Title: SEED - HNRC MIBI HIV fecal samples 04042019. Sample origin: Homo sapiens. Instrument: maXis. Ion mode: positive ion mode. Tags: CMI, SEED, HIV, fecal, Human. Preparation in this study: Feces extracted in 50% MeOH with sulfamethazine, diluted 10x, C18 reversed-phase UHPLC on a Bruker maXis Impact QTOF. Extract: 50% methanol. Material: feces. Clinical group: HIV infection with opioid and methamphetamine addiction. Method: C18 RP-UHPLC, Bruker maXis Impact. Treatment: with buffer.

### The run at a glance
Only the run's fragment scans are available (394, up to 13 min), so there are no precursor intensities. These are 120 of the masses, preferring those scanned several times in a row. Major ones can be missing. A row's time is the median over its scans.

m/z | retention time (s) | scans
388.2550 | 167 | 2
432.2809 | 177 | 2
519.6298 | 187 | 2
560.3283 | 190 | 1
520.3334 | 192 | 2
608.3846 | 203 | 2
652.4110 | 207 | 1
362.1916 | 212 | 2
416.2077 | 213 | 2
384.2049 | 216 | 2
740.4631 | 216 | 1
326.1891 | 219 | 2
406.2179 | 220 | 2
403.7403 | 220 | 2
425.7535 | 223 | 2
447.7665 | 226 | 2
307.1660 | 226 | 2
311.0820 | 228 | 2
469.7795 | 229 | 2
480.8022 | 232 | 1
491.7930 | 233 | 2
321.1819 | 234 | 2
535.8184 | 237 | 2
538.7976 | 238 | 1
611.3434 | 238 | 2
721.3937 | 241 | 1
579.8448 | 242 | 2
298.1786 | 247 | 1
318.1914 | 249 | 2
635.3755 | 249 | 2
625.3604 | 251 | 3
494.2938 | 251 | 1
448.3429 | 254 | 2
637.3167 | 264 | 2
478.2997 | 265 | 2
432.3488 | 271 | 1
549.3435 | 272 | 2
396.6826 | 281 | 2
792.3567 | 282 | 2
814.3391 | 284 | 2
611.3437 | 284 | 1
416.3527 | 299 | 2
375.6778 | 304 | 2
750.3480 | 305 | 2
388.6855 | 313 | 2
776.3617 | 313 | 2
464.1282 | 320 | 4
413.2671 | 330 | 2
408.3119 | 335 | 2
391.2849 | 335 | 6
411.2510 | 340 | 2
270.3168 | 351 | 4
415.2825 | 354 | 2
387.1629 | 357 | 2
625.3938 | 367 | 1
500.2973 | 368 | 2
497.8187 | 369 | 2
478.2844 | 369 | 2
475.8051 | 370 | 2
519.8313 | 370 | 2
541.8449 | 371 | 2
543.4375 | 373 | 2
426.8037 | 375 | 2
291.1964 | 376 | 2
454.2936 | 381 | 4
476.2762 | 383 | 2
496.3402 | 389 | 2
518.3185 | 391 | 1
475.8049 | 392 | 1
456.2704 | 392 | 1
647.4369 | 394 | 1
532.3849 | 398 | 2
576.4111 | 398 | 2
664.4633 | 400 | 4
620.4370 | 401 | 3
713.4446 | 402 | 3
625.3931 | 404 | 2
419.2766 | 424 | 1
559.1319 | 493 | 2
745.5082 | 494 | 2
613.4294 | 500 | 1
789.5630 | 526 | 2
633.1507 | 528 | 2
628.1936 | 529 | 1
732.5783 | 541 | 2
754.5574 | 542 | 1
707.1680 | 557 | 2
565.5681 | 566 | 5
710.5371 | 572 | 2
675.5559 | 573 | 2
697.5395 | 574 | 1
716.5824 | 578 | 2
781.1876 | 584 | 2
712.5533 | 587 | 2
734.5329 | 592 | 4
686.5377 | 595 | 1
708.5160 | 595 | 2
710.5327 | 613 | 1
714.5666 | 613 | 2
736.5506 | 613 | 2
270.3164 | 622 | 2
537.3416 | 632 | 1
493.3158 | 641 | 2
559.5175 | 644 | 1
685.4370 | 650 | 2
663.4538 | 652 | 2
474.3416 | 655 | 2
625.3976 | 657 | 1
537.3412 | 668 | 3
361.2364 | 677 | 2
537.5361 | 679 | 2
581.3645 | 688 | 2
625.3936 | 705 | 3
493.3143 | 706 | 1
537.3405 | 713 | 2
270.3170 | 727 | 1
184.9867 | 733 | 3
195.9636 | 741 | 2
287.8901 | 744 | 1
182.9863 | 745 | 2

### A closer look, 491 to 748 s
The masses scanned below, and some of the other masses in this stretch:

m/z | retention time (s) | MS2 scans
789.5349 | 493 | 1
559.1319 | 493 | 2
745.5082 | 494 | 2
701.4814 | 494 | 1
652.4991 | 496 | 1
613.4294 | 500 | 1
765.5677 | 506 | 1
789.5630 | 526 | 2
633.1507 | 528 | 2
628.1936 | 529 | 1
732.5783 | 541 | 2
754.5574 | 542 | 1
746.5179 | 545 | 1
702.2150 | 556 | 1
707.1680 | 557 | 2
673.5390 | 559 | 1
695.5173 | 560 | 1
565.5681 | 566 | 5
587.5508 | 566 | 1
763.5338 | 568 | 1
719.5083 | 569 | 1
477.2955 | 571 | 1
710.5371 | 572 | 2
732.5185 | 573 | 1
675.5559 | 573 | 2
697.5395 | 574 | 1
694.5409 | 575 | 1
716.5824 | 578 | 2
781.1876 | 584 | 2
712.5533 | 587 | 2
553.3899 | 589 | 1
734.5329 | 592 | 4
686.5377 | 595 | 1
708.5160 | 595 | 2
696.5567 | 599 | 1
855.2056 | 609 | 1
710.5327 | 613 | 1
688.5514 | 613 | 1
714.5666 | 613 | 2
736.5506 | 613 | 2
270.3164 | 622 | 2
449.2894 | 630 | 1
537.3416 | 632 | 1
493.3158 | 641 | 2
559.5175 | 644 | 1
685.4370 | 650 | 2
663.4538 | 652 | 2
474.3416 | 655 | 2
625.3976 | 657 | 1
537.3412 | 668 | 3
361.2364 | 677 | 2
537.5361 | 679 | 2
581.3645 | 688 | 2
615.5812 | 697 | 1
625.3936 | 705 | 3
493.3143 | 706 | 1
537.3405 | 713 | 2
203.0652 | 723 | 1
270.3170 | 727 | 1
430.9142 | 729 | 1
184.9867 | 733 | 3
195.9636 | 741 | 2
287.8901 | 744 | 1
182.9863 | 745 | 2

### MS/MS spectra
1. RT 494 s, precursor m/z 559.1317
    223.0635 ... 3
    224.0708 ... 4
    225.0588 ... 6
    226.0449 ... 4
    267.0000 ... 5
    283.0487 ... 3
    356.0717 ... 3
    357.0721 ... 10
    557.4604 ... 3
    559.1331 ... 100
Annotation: Reads as siloxane background ion. This scan alone may not settle the call.

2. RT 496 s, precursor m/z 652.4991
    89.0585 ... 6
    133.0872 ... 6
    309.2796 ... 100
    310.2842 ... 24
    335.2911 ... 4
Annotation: [M+NH4]+ of C34H66O10; a weak lead is CCCCCCCCC=CCCCCCCCC(=O)OCCOCCOCCOCCOCCOCCOCCOCCO or something close to it. Class: Fatty Acyls.
Fragment ions: 309.2796 = C20H37O2+

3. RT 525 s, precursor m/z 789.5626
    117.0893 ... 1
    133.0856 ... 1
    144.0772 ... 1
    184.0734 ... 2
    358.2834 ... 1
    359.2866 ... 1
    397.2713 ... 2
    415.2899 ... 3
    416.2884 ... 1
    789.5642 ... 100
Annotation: Fragments with one fitting formula: 144.0772 C5H10N3O2+.

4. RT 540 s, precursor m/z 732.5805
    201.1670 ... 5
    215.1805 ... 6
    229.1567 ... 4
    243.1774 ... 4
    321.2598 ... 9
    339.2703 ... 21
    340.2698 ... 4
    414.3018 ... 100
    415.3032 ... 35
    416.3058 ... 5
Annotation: Likely formula C44H77NO7 ([M+H]+, ion C44H78NO7+).
Structure candidates for C44H77NO7 [M+H]+, most likely first: 0.16 CCCCCCC(O)CCCCCCCCCCC(=O)OC1CCC2(C)C(CCC3C2CC(O)C2(C)C(C(C)CCC(=O)NCC(=O)O)CCC32)C1 (in silico); 0.84 something else
Fragment ions: 215.1805 = C16H23+; 321.2598 = C24H33+; 339.2703 = C24H35O+; 414.3018 = C26H40NO3+

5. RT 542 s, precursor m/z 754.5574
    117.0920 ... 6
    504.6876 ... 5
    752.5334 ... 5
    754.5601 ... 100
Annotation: Comes out with scan 4, and together they fit one molecule, C44H77NO7, as [M+H]+ there and [M+Na]+ here. That would make the ion C44H77NNaO7+.

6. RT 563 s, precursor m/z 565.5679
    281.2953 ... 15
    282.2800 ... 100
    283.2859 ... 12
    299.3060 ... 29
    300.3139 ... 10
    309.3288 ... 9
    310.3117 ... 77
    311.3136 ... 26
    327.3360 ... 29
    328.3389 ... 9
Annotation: Likely N-[2-(hexadecanoylamino)ethyl]octadecanamide, CCCCCCCCCCCCCCCCCC(=O)NCCNC(=O)CCCCCCCCCCCCCCC or a close isomer (C36H72N2O2, [M+H]+). Class: Fatty Acyls.
Fragment ions: 281.2953 = C18H37N2+; 282.2800 = C18H36NO+; 299.3060 = C18H39N2O+; 309.3288 = C20H41N2+; 310.3117 = C20H40NO+

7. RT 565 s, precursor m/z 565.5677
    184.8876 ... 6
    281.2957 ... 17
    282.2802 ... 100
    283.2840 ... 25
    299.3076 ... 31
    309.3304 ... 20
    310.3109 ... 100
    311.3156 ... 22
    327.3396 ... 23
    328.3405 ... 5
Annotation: Likely N-[2-(hexadecanoylamino)ethyl]octadecanamide, CCCCCCCCCCCCCCCCCC(=O)NCCNC(=O)CCCCCCCCCCCCCCC or a close isomer (C36H72N2O2, [M+H]+). Class: Fatty Acyls.
Fragment ions: 281.2957 = C18H37N2+; 282.2802 = C18H36NO+; 299.3076 = C18H39N2O+; 310.3109 = C20H40NO+; 327.3396 = C20H43N2O+

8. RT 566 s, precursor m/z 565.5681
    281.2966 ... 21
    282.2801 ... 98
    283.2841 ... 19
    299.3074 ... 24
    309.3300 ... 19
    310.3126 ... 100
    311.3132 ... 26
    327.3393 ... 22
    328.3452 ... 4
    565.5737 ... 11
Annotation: Likely N-[2-(hexadecanoylamino)ethyl]octadecanamide, CCCCCCCCCCCCCCCCCC(=O)NCCNC(=O)CCCCCCCCCCCCCCC or a close isomer (C36H72N2O2, [M+H]+).
Fragment ions: 281.2966 = C18H37N2+; 282.2801 = C18H36NO+; 299.3074 = C18H39N2O+; 309.3300 = C20H41N2+; 310.3126 = C20H40NO+; 327.3393 = C20H43N2O+; 565.5737 = C36H73N2O2+ precursor

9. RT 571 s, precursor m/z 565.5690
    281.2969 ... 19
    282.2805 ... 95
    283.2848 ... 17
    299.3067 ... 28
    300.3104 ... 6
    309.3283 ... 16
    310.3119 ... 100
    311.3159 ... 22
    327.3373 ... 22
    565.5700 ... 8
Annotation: Likely N-[2-(hexadecanoylamino)ethyl]octadecanamide, CCCCCCCCCCCCCCCCCC(=O)NCCNC(=O)CCCCCCCCCCCCCCC or a close isomer (C36H72N2O2, [M+H]+). Class: Fatty Acyls.
Fragment ions: 281.2969 = C18H37N2+; 282.2805 = C18H36NO+; 299.3067 = C18H39N2O+; 309.3283 = C20H41N2+; 310.3119 = C20H40NO+; 327.3373 = C20H43N2O+; 565.5700 = C36H73N2O2+ precursor

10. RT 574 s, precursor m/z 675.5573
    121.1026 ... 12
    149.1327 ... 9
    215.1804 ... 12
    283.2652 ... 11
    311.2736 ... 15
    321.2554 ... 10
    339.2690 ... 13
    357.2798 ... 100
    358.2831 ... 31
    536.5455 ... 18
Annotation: Likely formula C42H74O6 ([M+H]+, ion C42H75O6+).
Structure candidates for C42H74O6 [M+H]+, most likely first: 0.08 CCCCCCC(O)CCCCCCCCCCC(=O)OC1CCC2(C)C(CCC3C2CC(O)C2(C)C(C(C)CCC(=O)O)CCC32)C1 (in silico); 0.06 CCCCCCC(O)CCCCCCCCCCC(=O)OC1CCC2(C)C(C1)CC(O)C1C2CCC2(C)C(C(C)CCC(=O)O)CCC12 (in silico); 0.86 something else
Fragment ions: 121.1026 = C9H13+; 149.1327 = C11H17+; 215.1804 = C16H23+; 283.2652 = C18H35O2+; 311.2736 = C23H35+; 339.2690 = C24H35O+; 357.2798 = C24H37O2+

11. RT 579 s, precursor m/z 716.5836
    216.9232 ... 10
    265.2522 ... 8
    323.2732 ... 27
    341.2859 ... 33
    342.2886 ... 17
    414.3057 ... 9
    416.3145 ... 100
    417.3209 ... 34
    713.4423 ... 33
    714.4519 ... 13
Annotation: Tentative composition C44H78NO6+. This scan alone may not settle the call.
Fragment ions: 341.2859 = C24H37O+

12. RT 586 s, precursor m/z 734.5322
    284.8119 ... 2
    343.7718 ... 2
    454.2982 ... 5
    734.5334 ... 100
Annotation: Likely formula C44H73NO6 ([M+Na]+, ion C44H73NNaO6+). Class: Steroids and steroid derivatives. This scan alone may not settle the call.
Structure candidates for C44H73NO6 [M+Na]+, most likely first: 0.39 CCCCCC=CCC=CCCCCCCCC(=O)OC1CCC2(C)C(CCC3C2CC(O)C2(C)C(C(C)CCC(=O)NCC(=O)O)CCC32)C1; 0.05 CCCCCC=CCC=CCCCCCCCC(=O)OC1CCC2(C)C(C1)CC(O)C1C2CCC2(C)C(C(C)CCC(=O)NCC(=O)O)CCC12 (in silico); 0.56 something else

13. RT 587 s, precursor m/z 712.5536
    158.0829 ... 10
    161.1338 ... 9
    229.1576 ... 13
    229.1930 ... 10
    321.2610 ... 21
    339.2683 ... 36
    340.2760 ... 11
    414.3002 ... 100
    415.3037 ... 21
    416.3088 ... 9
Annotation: [M+H]+ of C44H73NO6; a weak lead is CCCCCC=CCC=CCCCCCCCC(=O)OC1CCC2(C)C(CCC3C2CC(O)C2(C)C(C(C)CCC(=O)NCC(=O)O)CCC32)C1 or something close to it.
Fragment ions: 158.0829 = C7H12NO3+; 161.1338 = C12H17+; 321.2610 = C24H33+; 339.2683 = C24H35O+; 340.2760 = C24H36O+•

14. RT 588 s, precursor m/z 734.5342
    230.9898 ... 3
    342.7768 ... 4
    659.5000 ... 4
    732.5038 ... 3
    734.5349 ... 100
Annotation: Composition C44H73NNaO6+; not identified further. Another ion of the same compound would help confirm this.

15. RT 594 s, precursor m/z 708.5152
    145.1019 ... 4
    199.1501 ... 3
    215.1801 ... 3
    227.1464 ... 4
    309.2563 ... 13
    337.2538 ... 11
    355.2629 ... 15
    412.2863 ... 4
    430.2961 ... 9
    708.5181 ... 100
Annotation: Likely formula C42H71NO6 ([M+Na]+, ion C42H71NNaO6+). Class: Steroids and steroid derivatives. Another ion of the same compound would help confirm this.
Fragment ions: 145.1019 = C11H13+; 199.1501 = C15H19+; 215.1801 = C16H23+; 355.2629 = C22H36NaO2+; 708.5181 = C42H71NNaO6+ precursor

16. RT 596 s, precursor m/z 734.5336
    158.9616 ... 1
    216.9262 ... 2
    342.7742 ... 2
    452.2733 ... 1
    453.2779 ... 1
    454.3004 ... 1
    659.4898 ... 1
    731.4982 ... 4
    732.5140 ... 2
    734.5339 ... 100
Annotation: Tentative composition C44H73NNaO6+. This scan alone may not settle the call.

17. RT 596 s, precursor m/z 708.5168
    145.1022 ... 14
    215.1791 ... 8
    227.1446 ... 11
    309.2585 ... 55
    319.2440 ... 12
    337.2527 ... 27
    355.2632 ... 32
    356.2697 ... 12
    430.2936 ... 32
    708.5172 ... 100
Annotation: Likely formula C42H71NO6 ([M+Na]+, ion C42H71NNaO6+). Class: Steroids and steroid derivatives. Another ion of the same compound would help confirm this.
Fragment ions: 145.1022 = C11H13+; 227.1446 = C16H19O+; 319.2440 = C24H31+; 356.2697 = C22H37NaO2+•; 430.2936 = C24H41NNaO4+; 708.5172 = C42H71NNaO6+ precursor

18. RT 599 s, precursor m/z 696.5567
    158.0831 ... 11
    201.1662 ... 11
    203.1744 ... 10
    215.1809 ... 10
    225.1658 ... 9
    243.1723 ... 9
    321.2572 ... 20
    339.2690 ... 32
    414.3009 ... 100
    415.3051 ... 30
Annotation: [M+H]+ of C44H73NO5; a weak lead is CCCCCC=CCC=CCCCCCCCC(=O)OC1CCC2(C)C(CCC3C2CCC2(C)C(C(C)CCC(=O)NCC(=O)O)CCC32)C1 or something close to it. Class: Steroids and steroid derivatives. This scan alone may not settle the call.
Structure candidates for C44H73NO5 [M+H]+, most likely first: 0.32 CCCCCC=CCC=CCCCCCCCC(=O)OC1CCC2(C)C(CCC3C2CCC2(C)C(C(C)CCC(=O)NCC(=O)O)CCC32)C1; 0.03 CCCCCC=CCC=CCCCCCCCC(=O)OC1CC2C(CCC3CCCCC32C)C2CCC(C(C)CCC(=O)NCC(=O)O)C12C (in silico); 0.65 something else
Fragment ions: 201.1662 = C15H21+; 215.1809 = C16H23+; 225.1658 = C17H21+; 339.2690 = C24H35O+; 414.3009 = C26H40NO3+

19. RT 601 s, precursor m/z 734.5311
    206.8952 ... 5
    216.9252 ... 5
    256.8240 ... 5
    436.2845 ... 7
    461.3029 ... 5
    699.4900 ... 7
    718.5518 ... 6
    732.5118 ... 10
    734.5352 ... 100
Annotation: Tentative composition C44H73NNaO6+. Another ion of the same compound would help confirm this.

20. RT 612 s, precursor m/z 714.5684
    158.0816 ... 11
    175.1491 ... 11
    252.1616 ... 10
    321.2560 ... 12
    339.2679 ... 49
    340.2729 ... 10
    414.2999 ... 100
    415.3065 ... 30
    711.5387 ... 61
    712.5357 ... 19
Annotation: Likely formula C44H75NO6 ([M+H]+, ion C44H76NO6+). Class: Steroids and steroid derivatives. This scan alone may not settle the call.
Structure candidates for C44H75NO6 [M+H]+, most likely first: 0.12 CCCCCCCCC=CCCCCCCCC(=O)OC1CCC2(C)C(CCC3C2CC(O)C2(C)C(C(C)CCC(=O)NCC(=O)O)CCC32)C1 (in silico); 0.88 something else
Fragment ions: 158.0816 = C7H12NO3+; 175.1491 = C13H19+; 252.1616 = C14H22NO3+; 415.3065 = C23H43O6+

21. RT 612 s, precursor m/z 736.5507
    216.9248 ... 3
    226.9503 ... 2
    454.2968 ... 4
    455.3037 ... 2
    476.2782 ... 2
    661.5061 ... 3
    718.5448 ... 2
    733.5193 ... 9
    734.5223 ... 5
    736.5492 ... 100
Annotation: Elutes with scan 20, and the two masses fit one molecule, C44H75NO6, as [M+H]+ there and [M+Na]+ here. So this ion is probably C44H75NNaO6+.

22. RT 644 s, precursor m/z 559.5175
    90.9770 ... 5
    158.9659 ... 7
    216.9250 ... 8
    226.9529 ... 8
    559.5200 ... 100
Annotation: Reads as inorganic or metal-containing ion.

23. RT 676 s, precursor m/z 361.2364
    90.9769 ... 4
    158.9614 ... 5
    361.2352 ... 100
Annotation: Tentative composition C20H34NaO4+. This scan alone may not settle the call.

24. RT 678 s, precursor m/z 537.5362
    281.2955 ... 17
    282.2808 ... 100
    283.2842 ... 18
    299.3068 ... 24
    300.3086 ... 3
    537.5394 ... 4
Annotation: [M+H]+ of C34H68N2O2; a weak lead is N-[2-(hexadecanoylamino)ethyl]hexadecanamide, CCCCCCCCCCCCCCCC(=O)NCCNC(=O)CCCCCCCCCCCCCCC or something close to it. Class: Fatty Acyls.
Fragment ions: 281.2955 = C18H37N2+; 282.2808 = C18H36NO+; 299.3068 = C18H39N2O+; 537.5394 = C34H69N2O2+ precursor

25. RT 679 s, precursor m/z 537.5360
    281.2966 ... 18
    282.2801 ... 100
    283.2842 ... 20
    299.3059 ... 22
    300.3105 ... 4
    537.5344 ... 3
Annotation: [M+H]+ of C34H68N2O2; a weak lead is N-[2-(hexadecanoylamino)ethyl]hexadecanamide, CCCCCCCCCCCCCCCC(=O)NCCNC(=O)CCCCCCCCCCCCCCC or something close to it. Class: Fatty Acyls.
Fragment ions: 281.2966 = C18H37N2+; 282.2801 = C18H36NO+; 299.3059 = C18H39N2O+; 537.5344 = C34H69N2O2+ precursor

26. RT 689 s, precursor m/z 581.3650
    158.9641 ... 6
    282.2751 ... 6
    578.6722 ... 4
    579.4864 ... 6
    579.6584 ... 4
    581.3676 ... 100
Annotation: Tentative composition C30H54NaO9+. Another ion of the same compound would help confirm this.

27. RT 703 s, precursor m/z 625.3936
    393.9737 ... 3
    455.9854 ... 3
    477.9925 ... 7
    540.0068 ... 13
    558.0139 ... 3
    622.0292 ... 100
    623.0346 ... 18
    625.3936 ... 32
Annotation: Composition C32H58NaO10+; not identified further. Another ion of the same compound would help confirm this. Much of the strong signal is not assigned to this ion.

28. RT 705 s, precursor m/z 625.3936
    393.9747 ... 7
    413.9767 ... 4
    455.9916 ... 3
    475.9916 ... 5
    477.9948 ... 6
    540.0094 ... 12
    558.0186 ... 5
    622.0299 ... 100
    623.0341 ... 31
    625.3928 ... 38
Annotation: Composition C32H58NaO10+; not identified further. Another ion of the same compound would help confirm this. Much of the strong signal is not assigned to this ion.

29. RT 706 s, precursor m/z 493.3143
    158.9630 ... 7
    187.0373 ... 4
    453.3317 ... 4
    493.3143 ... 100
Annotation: Composition C26H46NaO7+; not identified further. Another ion of the same compound would help confirm this.

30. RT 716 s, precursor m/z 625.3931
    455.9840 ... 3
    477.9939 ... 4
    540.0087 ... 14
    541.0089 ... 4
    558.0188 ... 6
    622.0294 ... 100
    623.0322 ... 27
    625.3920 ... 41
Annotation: Composition C32H58NaO10+; not identified further. Another ion of the same compound would help confirm this. Much of the strong signal is not assigned to this ion.

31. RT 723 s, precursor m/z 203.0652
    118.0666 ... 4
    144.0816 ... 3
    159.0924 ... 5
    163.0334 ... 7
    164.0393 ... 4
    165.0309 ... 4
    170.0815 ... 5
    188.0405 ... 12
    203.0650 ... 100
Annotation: Likely formula C11H10N2S ([M+H]+, ion C11H11N2S+).
Structure candidates, most likely first: 0.27 1,6-dimethyl-[1,3]thiazolo[3,2-a]benzimidazole, Cc1ccc2c(c1)nc1scc(C)n12 as [M+H]+; 0.15 1,4-dimethyl-[1,3]thiazolo[3,2-a]benzimidazol-4-ium, Cc1csc2n1c1ccccc1[n+]2C as [M]+; 0.10 Cc1ccc2nc3scc(C)n3c2c1 as [M+H]+ (in silico); 0.48 something else
Fragment ions: 118.0666 = C8H8N+ loss of C3H3NS; 144.0816 = C10H10N+ loss of CHNS; 159.0924 = C10H11N2+ loss of CS; 163.0334 = C8H7N2S+ loss of C3H4; 188.0405 = C10H8N2S+•; 203.0650 = C11H11N2S+ precursor

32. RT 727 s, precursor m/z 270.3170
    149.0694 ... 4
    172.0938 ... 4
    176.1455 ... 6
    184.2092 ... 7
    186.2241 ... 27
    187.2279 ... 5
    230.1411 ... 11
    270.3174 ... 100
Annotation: Composition C18H40N+; not identified further. This scan alone may not settle the call.

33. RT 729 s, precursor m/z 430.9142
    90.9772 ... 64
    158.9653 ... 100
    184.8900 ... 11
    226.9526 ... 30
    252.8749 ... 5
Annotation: Reads as salt cluster ion.

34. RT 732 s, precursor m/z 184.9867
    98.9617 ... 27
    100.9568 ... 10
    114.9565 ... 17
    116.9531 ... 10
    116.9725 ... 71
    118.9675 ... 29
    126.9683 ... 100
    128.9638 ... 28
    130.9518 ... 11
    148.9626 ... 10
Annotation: Reads as inorganic or metal-containing ion.

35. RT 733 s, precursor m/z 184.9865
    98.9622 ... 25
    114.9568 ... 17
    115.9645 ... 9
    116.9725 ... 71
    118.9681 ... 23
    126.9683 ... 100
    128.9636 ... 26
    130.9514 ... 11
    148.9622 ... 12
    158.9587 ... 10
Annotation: Reads as inorganic or metal-containing ion.

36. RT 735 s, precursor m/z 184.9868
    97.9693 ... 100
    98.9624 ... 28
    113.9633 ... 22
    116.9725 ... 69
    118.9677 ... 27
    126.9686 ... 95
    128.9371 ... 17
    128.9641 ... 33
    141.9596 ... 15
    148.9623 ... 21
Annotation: Reads as inorganic or metal-containing ion.

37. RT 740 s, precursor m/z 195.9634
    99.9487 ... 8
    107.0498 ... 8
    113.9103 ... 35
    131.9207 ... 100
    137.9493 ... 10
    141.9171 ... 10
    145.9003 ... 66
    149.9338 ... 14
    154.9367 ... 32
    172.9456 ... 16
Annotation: Reads as inorganic or metal-containing ion.

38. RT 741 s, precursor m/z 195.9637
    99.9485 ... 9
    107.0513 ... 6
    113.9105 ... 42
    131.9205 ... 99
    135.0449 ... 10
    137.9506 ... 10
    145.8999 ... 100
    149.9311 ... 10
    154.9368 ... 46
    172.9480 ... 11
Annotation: Reads as inorganic or metal-containing ion.

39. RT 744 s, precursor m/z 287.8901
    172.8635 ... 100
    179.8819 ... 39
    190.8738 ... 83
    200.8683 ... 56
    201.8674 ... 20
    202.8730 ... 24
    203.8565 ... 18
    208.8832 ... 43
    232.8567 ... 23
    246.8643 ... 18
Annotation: Reads as inorganic or metal-containing ion.

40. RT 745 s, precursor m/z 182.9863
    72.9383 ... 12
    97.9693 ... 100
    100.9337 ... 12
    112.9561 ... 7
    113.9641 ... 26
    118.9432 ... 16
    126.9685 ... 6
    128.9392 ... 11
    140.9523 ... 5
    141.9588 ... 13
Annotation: Reads as inorganic or metal-containing ion.

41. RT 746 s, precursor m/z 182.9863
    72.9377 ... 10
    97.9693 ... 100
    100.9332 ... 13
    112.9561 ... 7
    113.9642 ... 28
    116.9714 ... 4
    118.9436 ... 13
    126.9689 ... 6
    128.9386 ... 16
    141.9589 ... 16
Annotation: Reads as inorganic or metal-containing ion.

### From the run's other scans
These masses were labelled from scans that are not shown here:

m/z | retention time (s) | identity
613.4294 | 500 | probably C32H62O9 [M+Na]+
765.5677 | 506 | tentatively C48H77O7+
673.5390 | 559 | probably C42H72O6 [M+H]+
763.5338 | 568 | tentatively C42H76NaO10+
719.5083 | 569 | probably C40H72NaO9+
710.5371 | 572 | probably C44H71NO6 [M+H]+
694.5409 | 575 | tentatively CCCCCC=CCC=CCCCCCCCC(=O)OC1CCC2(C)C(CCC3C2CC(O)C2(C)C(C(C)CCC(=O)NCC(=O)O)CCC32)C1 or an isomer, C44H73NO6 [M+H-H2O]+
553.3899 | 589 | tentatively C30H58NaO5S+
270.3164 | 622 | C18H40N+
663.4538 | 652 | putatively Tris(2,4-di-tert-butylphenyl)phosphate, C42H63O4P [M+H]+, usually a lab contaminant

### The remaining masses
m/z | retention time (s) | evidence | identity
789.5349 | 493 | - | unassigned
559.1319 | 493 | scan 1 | probably a siloxane background ion
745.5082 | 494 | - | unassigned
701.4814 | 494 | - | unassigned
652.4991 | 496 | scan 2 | tentatively CCCCCCCCC=CCCCCCCCC(=O)OCCOCCOCCOCCOCCOCCOCCOCCO or an isomer, C34H66O10 [M+NH4]+, usually a lab contaminant
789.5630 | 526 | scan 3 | unassigned
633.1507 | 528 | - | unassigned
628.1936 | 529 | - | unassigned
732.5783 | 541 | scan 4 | probably C44H77NO7 [M+H]+
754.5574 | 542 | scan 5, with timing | probably [M+Na]+ of the molecule that gives 732.5783 (C44H77NO7)
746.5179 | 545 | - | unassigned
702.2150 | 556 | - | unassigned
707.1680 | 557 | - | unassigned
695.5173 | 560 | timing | probably [M+Na]+ of the molecule that gives 673.5390 (C42H72O6)
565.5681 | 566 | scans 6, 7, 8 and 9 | likely N-[2-(hexadecanoylamino)ethyl]octadecanamide or an isomer, C36H72N2O2 [M+H]+, usually a lab contaminant
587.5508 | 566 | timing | probably [M+Na]+ of the molecule that gives 565.5681 (likely N-[2-(hexadecanoylamino)ethyl]octadecanamide or an isomer), usually a lab contaminant
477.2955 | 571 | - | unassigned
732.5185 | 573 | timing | probably [M+Na]+ of the molecule that gives 710.5371 (C44H71NO6)
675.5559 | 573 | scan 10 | probably C42H74O6 [M+H]+
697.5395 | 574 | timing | probably [M+Na]+ of the molecule that gives 675.5559 (C42H74O6)
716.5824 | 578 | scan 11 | tentatively C44H78NO6+
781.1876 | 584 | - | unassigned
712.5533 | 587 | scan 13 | tentatively CCCCCC=CCC=CCCCCCCCC(=O)OC1CCC2(C)C(CCC3C2CC(O)C2(C)C(C(C)CCC(=O)NCC(=O)O)CCC32)C1 or an isomer, C44H73NO6 [M+H]+
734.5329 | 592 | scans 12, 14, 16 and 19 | probably C44H73NO6 [M+Na]+
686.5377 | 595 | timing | probably [M+H]+ of the molecule that gives 708.5160 (C42H71NO6)
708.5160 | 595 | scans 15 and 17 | probably C42H71NO6 [M+Na]+
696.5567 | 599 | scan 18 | tentatively CCCCCC=CCC=CCCCCCCCC(=O)OC1CCC2(C)C(CCC3C2CCC2(C)C(C(C)CCC(=O)NCC(=O)O)CCC32)C1 or an isomer, C44H73NO5 [M+H]+
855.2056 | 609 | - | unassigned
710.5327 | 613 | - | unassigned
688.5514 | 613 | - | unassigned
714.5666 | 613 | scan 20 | probably C44H75NO6 [M+H]+
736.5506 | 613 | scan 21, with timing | probably [M+Na]+ of the molecule that gives 714.5666 (C44H75NO6)
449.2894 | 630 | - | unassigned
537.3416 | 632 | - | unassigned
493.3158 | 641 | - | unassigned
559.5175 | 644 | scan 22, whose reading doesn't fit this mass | unassigned
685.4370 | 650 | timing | probably [M+Na]+ of the molecule that gives 663.4538 (putatively Tris(2,4-di-tert-butylphenyl)phosphate), usually a lab contaminant
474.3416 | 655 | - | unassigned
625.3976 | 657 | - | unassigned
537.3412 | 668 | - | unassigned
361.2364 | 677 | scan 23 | tentatively C20H34NaO4+
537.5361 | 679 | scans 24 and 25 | tentatively N-[2-(hexadecanoylamino)ethyl]hexadecanamide or an isomer, C34H68N2O2 [M+H]+, usually a lab contaminant
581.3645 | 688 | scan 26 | tentatively C30H54NaO9+
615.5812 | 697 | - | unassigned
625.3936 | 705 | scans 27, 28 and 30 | probably C32H58NaO10+ (the spectrum may be mixed)
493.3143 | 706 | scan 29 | probably C26H46NaO7+
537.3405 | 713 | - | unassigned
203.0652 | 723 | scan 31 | probably C11H10N2S [M+H]+
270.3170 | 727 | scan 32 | probably C18H40N+
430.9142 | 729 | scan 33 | probably a salt cluster ion
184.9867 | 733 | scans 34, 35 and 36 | probably an inorganic or metal-containing ion
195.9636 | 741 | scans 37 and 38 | probably an inorganic or metal-containing ion
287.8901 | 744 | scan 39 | probably an inorganic or metal-containing ion
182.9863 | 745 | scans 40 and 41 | probably an inorganic or metal-containing ion

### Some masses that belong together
- At 541 s, 2 masses probably come from one molecule, C44H77NO7: 732.5783 [M+H]+ and 754.5574 [M+Na]+.
- At 559 s, 2 masses probably come from one molecule, C42H72O6: 673.5390 [M+H]+ and 695.5173 [M+Na]+.
- At 566 s, 2 masses probably come from one molecule, likely N-[2-(hexadecanoylamino)ethyl]octadecanamide or an isomer (C36H72N2O2), usually a lab contaminant: 565.5681 [M+H]+ and 587.5508 [M+Na]+.
- At 572 s, 2 masses probably come from one molecule, C44H71NO6: 710.5371 [M+H]+ and 732.5185 [M+Na]+.
- At 573 s, 2 masses probably come from one molecule, C42H74O6: 675.5559 [M+H]+ and 697.5395 [M+Na]+.
- At 595 s, 2 masses probably come from one molecule, C42H71NO6: 708.5160 [M+Na]+ and 686.5377 [M+H]+.
- At 613 s, 2 masses probably come from one molecule, C44H75NO6: 714.5666 [M+H]+ and 736.5506 [M+Na]+.
- At 652 s, 2 masses probably come from one molecule, putatively Tris(2,4-di-tert-butylphenyl)phosphate (C42H63O4P), usually a lab contaminant: 663.4538 [M+H]+ and 685.4370 [M+Na]+.